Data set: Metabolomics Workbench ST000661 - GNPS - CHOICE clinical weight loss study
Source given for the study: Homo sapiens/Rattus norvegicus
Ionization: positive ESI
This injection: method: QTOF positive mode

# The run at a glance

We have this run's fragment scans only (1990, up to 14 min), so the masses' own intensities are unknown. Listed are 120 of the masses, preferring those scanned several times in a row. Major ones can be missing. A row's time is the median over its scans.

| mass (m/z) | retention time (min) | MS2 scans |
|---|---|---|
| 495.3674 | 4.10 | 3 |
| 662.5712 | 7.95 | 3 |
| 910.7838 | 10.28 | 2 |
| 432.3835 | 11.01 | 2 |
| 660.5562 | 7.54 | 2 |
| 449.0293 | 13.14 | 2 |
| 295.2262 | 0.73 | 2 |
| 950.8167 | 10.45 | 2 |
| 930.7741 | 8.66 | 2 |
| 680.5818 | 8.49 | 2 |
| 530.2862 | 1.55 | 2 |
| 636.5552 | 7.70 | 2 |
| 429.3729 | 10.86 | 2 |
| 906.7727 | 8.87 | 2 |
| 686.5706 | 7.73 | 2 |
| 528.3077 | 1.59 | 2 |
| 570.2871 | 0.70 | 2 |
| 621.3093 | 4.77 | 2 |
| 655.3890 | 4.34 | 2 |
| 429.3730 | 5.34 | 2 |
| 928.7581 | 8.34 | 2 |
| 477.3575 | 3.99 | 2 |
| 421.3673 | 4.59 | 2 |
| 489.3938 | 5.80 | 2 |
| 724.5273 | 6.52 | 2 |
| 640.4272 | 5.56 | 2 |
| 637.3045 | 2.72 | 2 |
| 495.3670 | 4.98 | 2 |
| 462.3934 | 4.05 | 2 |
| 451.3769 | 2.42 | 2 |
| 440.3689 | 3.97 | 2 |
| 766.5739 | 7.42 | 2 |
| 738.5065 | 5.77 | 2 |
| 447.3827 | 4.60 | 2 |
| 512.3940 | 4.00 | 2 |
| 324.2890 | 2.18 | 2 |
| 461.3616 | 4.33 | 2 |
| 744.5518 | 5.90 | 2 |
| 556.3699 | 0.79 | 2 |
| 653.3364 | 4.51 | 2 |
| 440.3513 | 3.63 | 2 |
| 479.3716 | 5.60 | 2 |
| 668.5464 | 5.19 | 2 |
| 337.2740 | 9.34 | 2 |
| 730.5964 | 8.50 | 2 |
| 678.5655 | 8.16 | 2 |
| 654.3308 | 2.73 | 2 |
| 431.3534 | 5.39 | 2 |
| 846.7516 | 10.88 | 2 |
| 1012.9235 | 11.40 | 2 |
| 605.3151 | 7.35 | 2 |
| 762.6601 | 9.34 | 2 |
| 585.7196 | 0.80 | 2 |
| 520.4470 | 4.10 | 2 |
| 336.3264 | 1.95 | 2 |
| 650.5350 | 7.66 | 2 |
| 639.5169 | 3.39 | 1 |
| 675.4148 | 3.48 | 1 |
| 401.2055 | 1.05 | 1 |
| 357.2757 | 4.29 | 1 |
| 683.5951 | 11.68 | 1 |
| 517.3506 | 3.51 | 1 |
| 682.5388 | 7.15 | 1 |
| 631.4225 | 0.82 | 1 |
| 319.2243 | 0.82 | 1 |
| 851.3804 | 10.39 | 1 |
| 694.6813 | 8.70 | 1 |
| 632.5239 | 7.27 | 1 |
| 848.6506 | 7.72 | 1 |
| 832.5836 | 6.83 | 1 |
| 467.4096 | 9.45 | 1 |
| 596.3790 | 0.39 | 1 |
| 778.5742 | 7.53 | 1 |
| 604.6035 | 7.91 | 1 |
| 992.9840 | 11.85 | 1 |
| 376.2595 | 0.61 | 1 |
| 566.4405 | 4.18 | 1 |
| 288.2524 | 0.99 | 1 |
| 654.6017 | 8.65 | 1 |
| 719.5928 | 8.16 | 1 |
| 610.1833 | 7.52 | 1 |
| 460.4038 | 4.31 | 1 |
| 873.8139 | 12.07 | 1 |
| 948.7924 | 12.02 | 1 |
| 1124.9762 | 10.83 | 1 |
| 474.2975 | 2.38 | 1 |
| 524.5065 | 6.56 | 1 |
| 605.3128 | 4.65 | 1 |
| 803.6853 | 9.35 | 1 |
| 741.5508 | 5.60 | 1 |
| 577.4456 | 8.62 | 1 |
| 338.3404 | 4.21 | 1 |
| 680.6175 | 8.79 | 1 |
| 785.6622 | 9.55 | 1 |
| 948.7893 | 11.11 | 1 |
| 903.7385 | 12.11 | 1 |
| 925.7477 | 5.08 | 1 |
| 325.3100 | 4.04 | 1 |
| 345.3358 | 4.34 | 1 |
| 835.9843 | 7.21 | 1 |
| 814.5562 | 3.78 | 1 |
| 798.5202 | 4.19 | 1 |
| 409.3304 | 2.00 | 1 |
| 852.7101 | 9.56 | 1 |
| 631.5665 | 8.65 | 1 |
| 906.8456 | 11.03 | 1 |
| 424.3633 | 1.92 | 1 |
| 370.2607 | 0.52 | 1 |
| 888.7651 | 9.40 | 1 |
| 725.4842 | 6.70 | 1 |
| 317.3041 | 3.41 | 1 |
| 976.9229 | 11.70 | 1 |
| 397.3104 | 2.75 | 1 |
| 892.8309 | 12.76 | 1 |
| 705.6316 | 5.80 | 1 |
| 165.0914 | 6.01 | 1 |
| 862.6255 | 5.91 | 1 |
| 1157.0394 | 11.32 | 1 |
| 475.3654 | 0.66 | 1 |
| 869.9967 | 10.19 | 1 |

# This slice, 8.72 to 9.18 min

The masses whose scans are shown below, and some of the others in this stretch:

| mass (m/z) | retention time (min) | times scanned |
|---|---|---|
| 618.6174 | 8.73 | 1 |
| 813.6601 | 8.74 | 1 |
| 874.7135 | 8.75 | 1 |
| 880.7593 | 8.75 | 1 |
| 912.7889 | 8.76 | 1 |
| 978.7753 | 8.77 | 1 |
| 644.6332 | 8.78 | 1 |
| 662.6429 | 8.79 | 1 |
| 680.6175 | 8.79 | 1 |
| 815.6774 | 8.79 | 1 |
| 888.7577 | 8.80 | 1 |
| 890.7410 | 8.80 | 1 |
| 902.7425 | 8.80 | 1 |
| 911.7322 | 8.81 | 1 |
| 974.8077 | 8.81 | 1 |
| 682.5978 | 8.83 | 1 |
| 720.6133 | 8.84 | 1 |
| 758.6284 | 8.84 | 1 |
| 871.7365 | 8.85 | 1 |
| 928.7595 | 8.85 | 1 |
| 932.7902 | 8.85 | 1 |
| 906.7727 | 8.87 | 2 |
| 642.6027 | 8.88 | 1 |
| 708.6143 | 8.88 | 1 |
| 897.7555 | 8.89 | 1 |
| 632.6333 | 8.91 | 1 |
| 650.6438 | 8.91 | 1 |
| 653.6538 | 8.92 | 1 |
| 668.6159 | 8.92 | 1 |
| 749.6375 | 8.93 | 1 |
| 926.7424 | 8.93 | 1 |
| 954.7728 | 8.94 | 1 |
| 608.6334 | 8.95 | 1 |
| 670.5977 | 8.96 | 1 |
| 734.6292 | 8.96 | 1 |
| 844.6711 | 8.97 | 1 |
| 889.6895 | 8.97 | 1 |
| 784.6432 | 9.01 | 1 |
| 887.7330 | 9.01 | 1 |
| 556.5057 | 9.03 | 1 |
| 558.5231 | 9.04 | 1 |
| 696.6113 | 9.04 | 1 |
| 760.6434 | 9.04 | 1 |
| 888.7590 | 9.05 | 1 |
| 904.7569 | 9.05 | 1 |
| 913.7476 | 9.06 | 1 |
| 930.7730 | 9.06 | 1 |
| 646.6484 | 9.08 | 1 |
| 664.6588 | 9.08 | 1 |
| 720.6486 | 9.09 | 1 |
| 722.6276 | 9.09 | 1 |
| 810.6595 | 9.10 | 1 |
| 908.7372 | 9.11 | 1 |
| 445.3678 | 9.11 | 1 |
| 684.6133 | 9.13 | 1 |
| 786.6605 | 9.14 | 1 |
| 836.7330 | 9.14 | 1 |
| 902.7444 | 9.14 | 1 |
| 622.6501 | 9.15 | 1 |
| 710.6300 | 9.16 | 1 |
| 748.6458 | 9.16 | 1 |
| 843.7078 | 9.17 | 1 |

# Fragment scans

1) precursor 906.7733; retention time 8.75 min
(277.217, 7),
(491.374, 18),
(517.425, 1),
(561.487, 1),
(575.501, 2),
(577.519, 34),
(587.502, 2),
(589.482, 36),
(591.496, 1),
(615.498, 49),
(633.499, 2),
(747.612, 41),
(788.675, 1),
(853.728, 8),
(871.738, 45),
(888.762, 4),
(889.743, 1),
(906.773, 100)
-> Composition C55H104NO8+; not identified further. Likely class: Glycerolipids.
Annotated peaks: 277.217 = C18H29O2+; 491.374 = C30H51O5+; 577.519 = C37H69O4+; 587.502 = C38H67O4+; 589.482 = C37H65O5+; 747.612 = C46H83O7+ (loss of C9H21NO); 853.728 = C55H97O6+ (loss of 2 H2O + NH3); 871.738 = C55H99O7+ (loss of H2O + NH3); 888.762 = C55H102NO7+ (loss of H2O); 906.773 = C55H104NO8+ precursor

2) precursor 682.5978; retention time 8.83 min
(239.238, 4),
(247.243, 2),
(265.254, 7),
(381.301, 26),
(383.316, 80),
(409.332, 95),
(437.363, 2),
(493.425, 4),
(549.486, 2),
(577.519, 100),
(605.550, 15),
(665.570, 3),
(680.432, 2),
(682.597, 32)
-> Level 3: TG 38:1 | C41H76O6 | [M+NH4]+.
Annotated peaks: 265.254 = C18H33O+; 381.301 = C23H41O4+; 383.316 = C23H43O4+; 409.332 = C25H45O4+; 493.425 = C31H57O4+ (loss of C10H23NO2); 577.519 = C37H69O4+ (loss of C4H11NO2); 605.550 = C39H73O4+ (loss of C2H7NO2); 682.597 = C41H80NO6+ precursor

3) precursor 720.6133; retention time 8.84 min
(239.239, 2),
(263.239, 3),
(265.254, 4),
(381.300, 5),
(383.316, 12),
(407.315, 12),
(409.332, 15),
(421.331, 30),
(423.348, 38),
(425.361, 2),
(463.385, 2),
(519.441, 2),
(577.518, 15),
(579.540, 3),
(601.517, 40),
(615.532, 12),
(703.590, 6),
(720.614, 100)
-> Level 3: TG 41:3 | C44H78O6 | [M+NH4]+.
Annotated peaks: 239.239 = C16H31O+; 263.239 = C18H31O+; 265.254 = C18H33O+; 381.300 = C23H41O4+; 383.316 = C23H43O4+; 407.315 = C25H43O4+; 409.332 = C25H45O4+; 421.331 = C26H45O4+; 423.348 = C26H47O4+; 425.361 = C26H49O4+; 519.441 = C33H59O4+; 577.518 = C37H69O4+ (loss of C7H13NO2); 601.517 = C39H69O4+ (loss of C5H13NO2); 615.532 = C40H71O4+ (loss of C4H11NO2); 703.590 = C44H79O6+ (loss of NH3); 720.614 = C44H82NO6+ precursor

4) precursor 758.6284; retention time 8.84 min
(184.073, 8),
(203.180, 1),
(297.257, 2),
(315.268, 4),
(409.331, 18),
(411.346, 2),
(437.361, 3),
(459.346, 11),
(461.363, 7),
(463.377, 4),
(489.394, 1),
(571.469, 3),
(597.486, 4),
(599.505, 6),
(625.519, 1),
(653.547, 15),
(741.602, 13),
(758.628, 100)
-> Level 3: TG 44:5 | C47H80O6 | [M+NH4]+.
Annotated peaks: 203.180 = C15H23+; 297.257 = C22H33+; 315.268 = C22H35O+; 409.331 = C25H45O4+; 411.346 = C25H47O4+; 437.361 = C27H49O4+; 459.346 = C29H47O4+; 461.363 = C29H49O4+; 463.377 = C29H51O4+; 489.394 = C31H53O4+; 597.486 = C39H65O4+ (loss of C8H19NO2); 599.505 = C39H67O4+ (loss of C8H17NO2); 625.519 = C41H69O4+ (loss of C6H15NO2); 741.602 = C47H81O6+ (loss of NH3); 758.628 = C47H84NO6+ precursor

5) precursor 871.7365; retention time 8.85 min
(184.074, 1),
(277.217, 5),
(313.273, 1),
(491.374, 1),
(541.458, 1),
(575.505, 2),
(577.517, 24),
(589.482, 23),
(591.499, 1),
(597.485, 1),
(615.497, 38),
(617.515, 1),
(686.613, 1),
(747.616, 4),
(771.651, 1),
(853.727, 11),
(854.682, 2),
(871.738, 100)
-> Ion formula probably C55H99O7+.
Annotated peaks: 277.217 = C18H29O2+; 575.505 = C37H67O4+; 577.517 = C37H69O4+; 589.482 = C37H65O5+; 615.497 = C39H67O5+; 747.616 = C46H83O7+ (loss of C9H16); 853.727 = C55H97O6+ (loss of H2O); 871.738 = C55H99O7+ precursor

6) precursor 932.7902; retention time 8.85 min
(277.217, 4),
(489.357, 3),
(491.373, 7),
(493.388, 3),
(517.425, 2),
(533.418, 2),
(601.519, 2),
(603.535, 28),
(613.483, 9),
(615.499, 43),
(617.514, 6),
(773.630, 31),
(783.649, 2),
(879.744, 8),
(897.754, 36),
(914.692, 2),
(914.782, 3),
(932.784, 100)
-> Losses from the precursor: H2O + NH3 to 897.754. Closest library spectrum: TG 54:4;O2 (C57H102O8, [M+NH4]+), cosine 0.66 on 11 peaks; too weak to name it.

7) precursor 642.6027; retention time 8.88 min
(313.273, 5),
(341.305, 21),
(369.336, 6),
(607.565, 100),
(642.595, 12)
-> Fragments are those of a diacylglycerol. Mass fits DG 18:0_18:0, C39H76O5, as [M+NH4]+.
Annotated peaks: 313.273 = C19H37O3+; 341.305 = C21H41O3+; 369.336 = C23H45O3+; 607.565 = C39H75O4+ (loss of H2O + NH3)

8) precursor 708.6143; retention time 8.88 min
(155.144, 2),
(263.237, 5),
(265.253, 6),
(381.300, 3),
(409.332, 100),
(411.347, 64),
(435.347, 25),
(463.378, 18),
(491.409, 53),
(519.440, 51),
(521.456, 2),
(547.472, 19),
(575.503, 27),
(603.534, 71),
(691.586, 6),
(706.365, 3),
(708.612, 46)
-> triacylglycerol; TG 40:2; C43H78O6; [M+NH4]+. Only the total of carbons and double bonds is known.
Annotated peaks: 263.237 = C18H31O+; 265.253 = C18H33O+; 409.332 = C25H45O4+; 411.347 = C25H47O4+; 435.347 = C27H47O4+; 463.378 = C29H51O4+; 491.409 = C31H55O4+; 519.440 = C33H59O4+ (loss of C10H23NO2); 547.472 = C35H63O4+ (loss of C8H19NO2); 575.503 = C37H67O4+ (loss of C6H15NO2); 603.534 = C39H71O4+ (loss of C4H11NO2); 691.586 = C43H79O6+ (loss of NH3); 708.612 = C43H82NO6+ precursor

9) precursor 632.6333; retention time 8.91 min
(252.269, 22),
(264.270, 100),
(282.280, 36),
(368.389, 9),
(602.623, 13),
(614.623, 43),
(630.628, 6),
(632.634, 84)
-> Composition C42H82NO2+; not identified further. Likely class: Sphingolipids.
Annotated peaks: 252.269 = C17H34N+; 264.270 = C18H34N+; 282.280 = C18H36NO+; 368.389 = C24H50NO+; 602.623 = C41H80NO+ (loss of CH2O); 614.623 = C42H80NO+ (loss of H2O)

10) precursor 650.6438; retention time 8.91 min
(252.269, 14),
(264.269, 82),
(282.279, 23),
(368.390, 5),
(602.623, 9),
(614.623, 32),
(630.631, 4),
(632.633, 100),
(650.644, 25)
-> [M+H]+ of Cer 18:1;O2/24:0, C42H83NO3 (rule-based lipid annotation).
Annotated peaks: 252.269 = C17H34N+; 264.269 = C18H34N+; 282.279 = C18H36NO+; 368.390 = C24H50NO+; 602.623 = C41H80NO+ (loss of CH4O2); 614.623 = C42H80NO+ (loss of 2 H2O); 632.633 = C42H82NO2+ (loss of H2O); 650.644 = C42H84NO3+ precursor

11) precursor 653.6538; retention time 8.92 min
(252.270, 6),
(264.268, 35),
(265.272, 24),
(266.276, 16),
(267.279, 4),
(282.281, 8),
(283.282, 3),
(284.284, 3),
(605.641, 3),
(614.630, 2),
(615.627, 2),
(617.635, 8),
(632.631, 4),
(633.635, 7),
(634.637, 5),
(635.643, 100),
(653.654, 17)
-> Losses from the precursor: H2O to 635.643. Candidate ion formulas, none certain: C41H85N2O3+, score 0.95. Top candidate: [M+H]+ of C41H84N2O3. Assuming C41H85N2O3+: fragments: 635.643 C41H83N2O2+, 617.635 C41H81N2O+, 264.268 C18H34N+, 252.270 C17H34N+.

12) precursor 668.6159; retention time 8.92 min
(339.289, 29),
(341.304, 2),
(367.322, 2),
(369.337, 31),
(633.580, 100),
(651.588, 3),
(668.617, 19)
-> Lipid: DG 18:1_20:0 (C41H78O5, [M+NH4]+). Double-bond positions are not determined.
Annotated peaks: 339.289 = C21H39O3+; 369.337 = C23H45O3+; 633.580 = C41H77O4+ (loss of H2O + NH3); 668.617 = C41H82NO5+ precursor

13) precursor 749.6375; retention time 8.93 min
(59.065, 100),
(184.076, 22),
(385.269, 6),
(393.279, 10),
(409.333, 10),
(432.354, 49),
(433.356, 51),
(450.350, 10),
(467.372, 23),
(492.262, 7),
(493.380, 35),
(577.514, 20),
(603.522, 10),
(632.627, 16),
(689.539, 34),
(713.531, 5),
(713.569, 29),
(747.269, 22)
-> Ion formula probably C45H85N2O6+. Another ion of the same compound would help confirm this.

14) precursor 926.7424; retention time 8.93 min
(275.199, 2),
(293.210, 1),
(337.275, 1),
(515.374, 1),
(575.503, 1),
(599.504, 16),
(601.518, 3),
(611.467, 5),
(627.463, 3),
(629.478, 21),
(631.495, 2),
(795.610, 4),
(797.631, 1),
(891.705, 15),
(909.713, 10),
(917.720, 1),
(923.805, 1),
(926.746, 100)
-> Ion formula probably C57H100NO8+.
Annotated peaks: 293.210 = C18H29O3+; 337.275 = C21H37O3+; 515.374 = C32H51O5+; 575.503 = C37H67O4+; 599.504 = C39H67O4+; 601.518 = C39H69O4+; 611.467 = C39H63O5+; 627.463 = C39H63O6+; 629.478 = C39H65O6+; 631.495 = C39H67O6+; 795.610 = C50H83O7+ (loss of C7H17NO); 797.631 = C50H85O7+ (loss of C7H15NO); 891.705 = C57H95O7+ (loss of H2O + NH3); 926.746 = C57H100NO8+ precursor

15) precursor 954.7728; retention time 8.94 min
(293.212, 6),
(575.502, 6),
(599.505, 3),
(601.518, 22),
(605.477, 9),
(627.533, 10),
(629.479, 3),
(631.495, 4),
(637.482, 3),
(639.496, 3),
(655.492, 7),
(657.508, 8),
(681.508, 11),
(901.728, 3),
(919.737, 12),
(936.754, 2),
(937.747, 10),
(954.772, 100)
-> Ion formula probably C59H104NO8+.
Annotated peaks: 293.212 = C18H29O3+; 575.502 = C37H67O4+; 599.505 = C39H67O4+; 601.518 = C39H69O4+; 605.477 = C37H65O6+; 627.533 = C41H71O4+; 629.479 = C39H65O6+; 631.495 = C39H67O6+; 637.482 = C41H65O5+; 639.496 = C41H67O5+; 655.492 = C41H67O6+; 657.508 = C41H69O6+; 681.508 = C43H69O6+; 901.728 = C59H97O6+ (loss of 2 H2O + NH3); 919.737 = C59H99O7+ (loss of H2O + NH3); 937.747 = C59H101O8+ (loss of NH3); 954.772 = C59H104NO8+ precursor

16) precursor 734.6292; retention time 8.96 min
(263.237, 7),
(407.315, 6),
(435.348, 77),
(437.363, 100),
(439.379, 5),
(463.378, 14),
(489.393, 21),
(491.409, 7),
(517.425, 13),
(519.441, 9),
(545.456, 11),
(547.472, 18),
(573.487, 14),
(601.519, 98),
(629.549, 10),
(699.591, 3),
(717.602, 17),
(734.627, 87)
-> triacylglycerol; TG 42:3; C45H80O6; [M+NH4]+. Only the total of carbons and double bonds is known.
Annotated peaks: 263.237 = C18H31O+; 407.315 = C25H43O4+; 435.348 = C27H47O4+; 437.363 = C27H49O4+; 439.379 = C27H51O4+; 463.378 = C29H51O4+; 489.393 = C31H53O4+; 491.409 = C31H55O4+; 517.425 = C33H57O4+; 519.441 = C33H59O4+; 545.456 = C35H61O4+ (loss of C10H23NO2); 547.472 = C35H63O4+ (loss of C10H21NO2); 573.487 = C37H65O4+ (loss of C8H19NO2); 601.519 = C39H69O4+ (loss of C6H15NO2); 629.549 = C41H73O4+ (loss of C4H11NO2); 717.602 = C45H81O6+ (loss of NH3); 734.627 = C45H84NO6+ precursor

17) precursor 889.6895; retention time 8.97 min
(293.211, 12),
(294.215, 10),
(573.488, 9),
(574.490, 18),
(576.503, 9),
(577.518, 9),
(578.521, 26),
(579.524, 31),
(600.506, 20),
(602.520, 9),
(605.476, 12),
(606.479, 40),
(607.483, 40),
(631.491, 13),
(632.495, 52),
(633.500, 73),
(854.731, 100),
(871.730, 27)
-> Ion formula probably C55H94NaO7+. Another ion of the same compound would help confirm this.

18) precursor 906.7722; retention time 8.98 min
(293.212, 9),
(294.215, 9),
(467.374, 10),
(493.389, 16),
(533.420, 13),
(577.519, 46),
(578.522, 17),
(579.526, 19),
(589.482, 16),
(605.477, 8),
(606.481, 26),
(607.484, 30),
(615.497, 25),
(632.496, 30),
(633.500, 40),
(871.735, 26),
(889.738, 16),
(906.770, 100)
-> Losses from the precursor: H2O + NH3 to 871.735.

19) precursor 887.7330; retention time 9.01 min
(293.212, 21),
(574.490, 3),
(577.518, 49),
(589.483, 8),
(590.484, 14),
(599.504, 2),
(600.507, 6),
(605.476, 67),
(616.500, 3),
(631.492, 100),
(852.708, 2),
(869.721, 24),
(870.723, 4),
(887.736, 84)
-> Ion formula probably C55H99O8+. Another ion of the same compound would help confirm this.
Annotated peaks: 293.212 = C18H29O3+; 577.518 = C37H69O4+; 589.483 = C37H65O5+; 605.476 = C37H65O6+; 631.492 = C39H67O6+; 869.721 = C55H97O7+ (loss of H2O); 887.736 = C55H99O8+ precursor

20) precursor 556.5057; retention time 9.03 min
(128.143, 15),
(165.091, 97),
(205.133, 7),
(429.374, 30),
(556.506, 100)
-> Small ions: 128.143 C8H18N+. Candidate ion formulas, none certain: C37H66NO2+, score 0.36.

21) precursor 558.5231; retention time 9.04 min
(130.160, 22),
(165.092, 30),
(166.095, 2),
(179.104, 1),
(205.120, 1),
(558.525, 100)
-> Candidate ion formulas, none certain: C37H68NO2+, score 0.90. Top candidate: [M+H]+ of C37H67NO2. Assuming C37H68NO2+: assigned product ions: 165.092 C10H13O2+, 130.160 C8H20N+.

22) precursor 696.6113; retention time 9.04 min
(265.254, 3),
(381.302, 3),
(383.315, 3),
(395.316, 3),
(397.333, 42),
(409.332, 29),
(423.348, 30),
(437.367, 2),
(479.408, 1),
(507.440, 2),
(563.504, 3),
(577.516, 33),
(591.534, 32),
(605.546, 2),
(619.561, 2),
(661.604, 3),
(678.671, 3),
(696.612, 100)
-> C42H82NO6+; most likely C42H78O6 as [M+NH4]+. No structure assigned. Likely class: Glycerolipids.
Annotated peaks: 265.254 = C18H33O+; 381.302 = C23H41O4+; 383.315 = C23H43O4+; 395.316 = C24H43O4+; 397.333 = C24H45O4+; 409.332 = C25H45O4+; 423.348 = C26H47O4+; 507.440 = C32H59O4+ (loss of C10H23NO2); 563.504 = C36H67O4+ (loss of C6H15NO2); 591.534 = C38H71O4+ (loss of C4H11NO2); 696.612 = C42H82NO6+ precursor

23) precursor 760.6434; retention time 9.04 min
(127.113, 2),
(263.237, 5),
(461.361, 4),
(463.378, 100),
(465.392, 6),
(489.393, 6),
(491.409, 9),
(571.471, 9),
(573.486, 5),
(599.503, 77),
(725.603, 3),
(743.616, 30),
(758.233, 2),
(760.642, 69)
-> Lipid: TG 44:4 (C47H82O6, [M+NH4]+). Only the total of carbons and double bonds is known.
Annotated peaks: 263.237 = C18H31O+; 461.361 = C29H49O4+; 463.378 = C29H51O4+; 465.392 = C29H53O4+; 489.393 = C31H53O4+; 491.409 = C31H55O4+; 571.471 = C37H63O4+ (loss of C10H23NO2); 573.486 = C37H65O4+ (loss of C10H21NO2); 599.503 = C39H67O4+ (loss of C8H19NO2); 743.616 = C47H83O6+ (loss of NH3); 760.642 = C47H86NO6+ precursor

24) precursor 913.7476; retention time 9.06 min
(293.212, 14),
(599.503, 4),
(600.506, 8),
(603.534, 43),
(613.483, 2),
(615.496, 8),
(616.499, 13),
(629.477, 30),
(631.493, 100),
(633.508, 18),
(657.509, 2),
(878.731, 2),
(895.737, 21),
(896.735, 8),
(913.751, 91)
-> Ion formula probably C57H101O8+.
Annotated peaks: 293.212 = C18H29O3+; 599.503 = C39H67O4+; 603.534 = C39H71O4+; 615.496 = C39H67O5+; 629.477 = C39H65O6+; 631.493 = C39H67O6+; 633.508 = C39H69O6+; 895.737 = C57H99O7+ (loss of H2O); 913.751 = C57H101O8+ precursor

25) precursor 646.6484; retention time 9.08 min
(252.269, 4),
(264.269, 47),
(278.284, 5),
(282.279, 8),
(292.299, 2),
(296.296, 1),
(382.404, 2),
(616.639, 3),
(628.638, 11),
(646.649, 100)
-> Composition C43H84NO2+; not identified further. Likely class: Sphingolipids.
Annotated peaks: 252.269 = C17H34N+; 264.269 = C18H34N+; 278.284 = C19H36N+; 282.279 = C18H36NO+; 292.299 = C20H38N+; 616.639 = C42H82NO+ (loss of CH2O); 628.638 = C43H82NO+ (loss of H2O); 646.649 = C43H84NO2+ precursor

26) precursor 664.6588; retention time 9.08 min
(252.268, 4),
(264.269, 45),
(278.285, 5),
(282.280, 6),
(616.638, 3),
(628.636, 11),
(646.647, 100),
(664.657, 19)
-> Cer 18:1;O2/25:0, C43H85NO3, [M+H]+; ceramide by its class-specific fragments.
Annotated peaks: 252.268 = C17H34N+; 264.269 = C18H34N+; 278.285 = C19H36N+; 282.280 = C18H36NO+; 646.647 = C43H84NO2+ (loss of H2O); 664.657 = C43H86NO3+ precursor

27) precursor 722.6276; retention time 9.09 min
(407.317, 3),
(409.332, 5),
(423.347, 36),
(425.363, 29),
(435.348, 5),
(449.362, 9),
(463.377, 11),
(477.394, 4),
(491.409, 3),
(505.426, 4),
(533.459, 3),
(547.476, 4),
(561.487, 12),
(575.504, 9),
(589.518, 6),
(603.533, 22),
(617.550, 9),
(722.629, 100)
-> triacylglycerol; TG 41:2; C44H80O6; [M+NH4]+. Only the total of carbons and double bonds is known.
Annotated peaks: 407.317 = C25H43O4+; 409.332 = C25H45O4+; 423.347 = C26H47O4+; 425.363 = C26H49O4+; 435.348 = C27H47O4+; 449.362 = C28H49O4+; 463.377 = C29H51O4+; 477.394 = C30H53O4+; 491.409 = C31H55O4+; 505.426 = C32H57O4+; 533.459 = C34H61O4+ (loss of C10H23NO2); 547.476 = C35H63O4+ (loss of C9H21NO2); 561.487 = C36H65O4+ (loss of C8H19NO2); 575.504 = C37H67O4+ (loss of C7H17NO2); 589.518 = C38H69O4+ (loss of C6H15NO2); 603.533 = C39H71O4+ (loss of C5H13NO2); 617.550 = C40H73O4+ (loss of C4H11NO2); 722.629 = C44H84NO6+ precursor

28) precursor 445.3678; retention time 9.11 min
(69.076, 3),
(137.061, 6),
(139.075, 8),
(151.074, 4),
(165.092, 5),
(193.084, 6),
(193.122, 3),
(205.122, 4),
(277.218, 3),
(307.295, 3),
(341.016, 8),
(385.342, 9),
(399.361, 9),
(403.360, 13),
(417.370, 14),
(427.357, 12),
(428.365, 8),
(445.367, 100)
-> Composition C29H49O3+; not identified further.

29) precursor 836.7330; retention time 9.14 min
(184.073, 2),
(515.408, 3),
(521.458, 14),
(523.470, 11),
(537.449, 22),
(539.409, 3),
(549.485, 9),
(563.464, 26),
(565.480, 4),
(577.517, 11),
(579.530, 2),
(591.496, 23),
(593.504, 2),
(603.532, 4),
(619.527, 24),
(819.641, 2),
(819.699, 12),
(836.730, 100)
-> Composition C51H98NO7+; not identified further. Likely class: Glycerolipids.
Annotated peaks: 521.458 = C33H61O4+; 523.470 = C33H63O4+; 577.517 = C37H69O4+; 591.496 = C37H67O5+; 603.532 = C39H71O4+; 619.527 = C39H71O5+; 836.730 = C51H98NO7+ precursor

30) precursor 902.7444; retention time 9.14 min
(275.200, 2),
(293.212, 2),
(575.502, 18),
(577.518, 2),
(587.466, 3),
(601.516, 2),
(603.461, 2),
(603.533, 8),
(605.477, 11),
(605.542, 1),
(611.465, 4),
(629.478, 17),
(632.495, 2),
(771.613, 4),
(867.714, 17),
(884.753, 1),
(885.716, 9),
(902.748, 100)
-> Ion formula probably C55H100NO8+.
Annotated peaks: 275.200 = C18H27O2+; 293.212 = C18H29O3+; 575.502 = C37H67O4+; 577.518 = C37H69O4+; 587.466 = C37H63O5+; 603.461 = C37H63O6+; 603.533 = C39H71O4+; 605.477 = C37H65O6+; 629.478 = C39H65O6+; 771.613 = C48H83O7+ (loss of C7H17NO); 885.716 = C55H97O8+ (loss of NH3); 902.748 = C55H100NO8+ precursor

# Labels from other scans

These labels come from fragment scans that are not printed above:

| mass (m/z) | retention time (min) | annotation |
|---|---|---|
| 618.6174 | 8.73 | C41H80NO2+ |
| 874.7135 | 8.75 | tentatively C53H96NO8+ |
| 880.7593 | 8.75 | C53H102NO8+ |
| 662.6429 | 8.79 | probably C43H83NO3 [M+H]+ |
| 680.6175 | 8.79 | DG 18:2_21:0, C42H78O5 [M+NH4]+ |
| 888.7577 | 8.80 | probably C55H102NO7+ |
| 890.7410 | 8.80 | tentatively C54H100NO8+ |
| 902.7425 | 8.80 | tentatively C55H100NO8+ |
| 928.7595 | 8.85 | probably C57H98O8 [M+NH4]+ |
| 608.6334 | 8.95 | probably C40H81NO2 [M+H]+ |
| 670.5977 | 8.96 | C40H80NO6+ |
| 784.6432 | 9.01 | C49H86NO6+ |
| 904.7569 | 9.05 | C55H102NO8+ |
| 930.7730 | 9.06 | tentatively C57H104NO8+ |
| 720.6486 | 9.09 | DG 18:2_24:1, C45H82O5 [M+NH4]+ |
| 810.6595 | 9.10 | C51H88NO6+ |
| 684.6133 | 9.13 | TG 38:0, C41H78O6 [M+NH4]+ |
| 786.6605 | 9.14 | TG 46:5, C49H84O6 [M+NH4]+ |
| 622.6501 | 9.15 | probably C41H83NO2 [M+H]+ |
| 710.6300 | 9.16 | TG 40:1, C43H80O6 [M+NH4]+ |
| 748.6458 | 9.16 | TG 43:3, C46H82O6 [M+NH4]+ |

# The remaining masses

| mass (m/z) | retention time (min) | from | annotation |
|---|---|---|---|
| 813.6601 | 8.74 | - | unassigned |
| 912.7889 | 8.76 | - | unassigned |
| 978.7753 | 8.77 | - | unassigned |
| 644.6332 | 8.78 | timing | probably [M+H-H2O]+ of the molecule that gives 662.6429 (C43H83NO3) |
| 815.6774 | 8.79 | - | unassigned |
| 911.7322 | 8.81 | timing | probably [M+H]+ of the molecule that gives 928.7595 (C57H98O8) |
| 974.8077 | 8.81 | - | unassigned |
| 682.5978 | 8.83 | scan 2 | TG 38:1, C41H76O6 [M+NH4]+ |
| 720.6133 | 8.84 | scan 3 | TG 41:3, C44H78O6 [M+NH4]+ |
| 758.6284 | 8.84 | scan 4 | TG 44:5, C47H80O6 [M+NH4]+ |
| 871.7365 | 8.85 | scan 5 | tentatively C55H99O7+ |
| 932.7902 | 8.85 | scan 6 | unassigned |
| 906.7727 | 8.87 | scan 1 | C55H104NO8+ |
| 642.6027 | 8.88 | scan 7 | DG 18:0_18:0, C39H76O5 [M+NH4]+ |
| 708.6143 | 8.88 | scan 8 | TG 40:2, C43H78O6 [M+NH4]+ |
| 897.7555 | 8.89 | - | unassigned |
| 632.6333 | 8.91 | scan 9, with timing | probably [M+H-H2O]+ of the molecule that gives 650.6438 (Cer 18:1;O2/24:0) |
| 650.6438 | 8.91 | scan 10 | Cer 18:1;O2/24:0, C42H83NO3 [M+H]+ |
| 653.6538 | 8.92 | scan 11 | unassigned |
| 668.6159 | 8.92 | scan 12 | DG 18:1_20:0, C41H78O5 [M+NH4]+ |
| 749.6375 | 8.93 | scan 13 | tentatively C45H85N2O6+ |
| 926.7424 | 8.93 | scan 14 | tentatively C57H100NO8+ |
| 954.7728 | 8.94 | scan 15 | tentatively C59H104NO8+ |
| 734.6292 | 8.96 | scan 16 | TG 42:3, C45H80O6 [M+NH4]+ |
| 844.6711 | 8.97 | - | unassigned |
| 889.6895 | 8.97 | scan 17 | tentatively C55H94NaO7+ |
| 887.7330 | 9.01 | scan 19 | tentatively C55H99O8+ |
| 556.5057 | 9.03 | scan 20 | unassigned |
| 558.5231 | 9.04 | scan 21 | unassigned |
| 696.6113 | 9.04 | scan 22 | probably C42H78O6 [M+NH4]+ |
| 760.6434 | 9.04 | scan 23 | TG 44:4, C47H82O6 [M+NH4]+ |
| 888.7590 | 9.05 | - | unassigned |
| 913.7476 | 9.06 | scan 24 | tentatively C57H101O8+ |
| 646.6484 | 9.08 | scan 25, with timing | probably [M+H-H2O]+ of the molecule that gives 664.6588 (Cer 18:1;O2/25:0) |
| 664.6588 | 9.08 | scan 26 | Cer 18:1;O2/25:0, C43H85NO3 [M+H]+ |
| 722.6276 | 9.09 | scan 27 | TG 41:2, C44H80O6 [M+NH4]+ |
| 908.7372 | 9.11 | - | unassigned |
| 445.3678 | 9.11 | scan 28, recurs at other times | probably C29H49O3+ (perhaps background, or a peak's tail) |
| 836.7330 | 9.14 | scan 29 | C51H98NO7+ |
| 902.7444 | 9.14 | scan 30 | tentatively C55H100NO8+ |
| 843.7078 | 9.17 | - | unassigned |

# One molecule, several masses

- At 8.79 min, 2 masses probably come from one molecule, C43H83NO3: 662.6429 [M+H]+ and 644.6332 [M+H-H2O]+.
- At 8.85 min, 2 masses probably come from one molecule, C57H98O8: 928.7595 [M+NH4]+ and 911.7322 [M+H]+.
- At 8.91 min, 2 masses probably come from one molecule, Cer 18:1;O2/24:0 (C42H83NO3): 650.6438 [M+H]+ and 632.6333 [M+H-H2O]+.
- At 9.08 min, 2 masses probably come from one molecule, Cer 18:1;O2/25:0 (C43H85NO3): 664.6588 [M+H]+ and 646.6484 [M+H-H2O]+.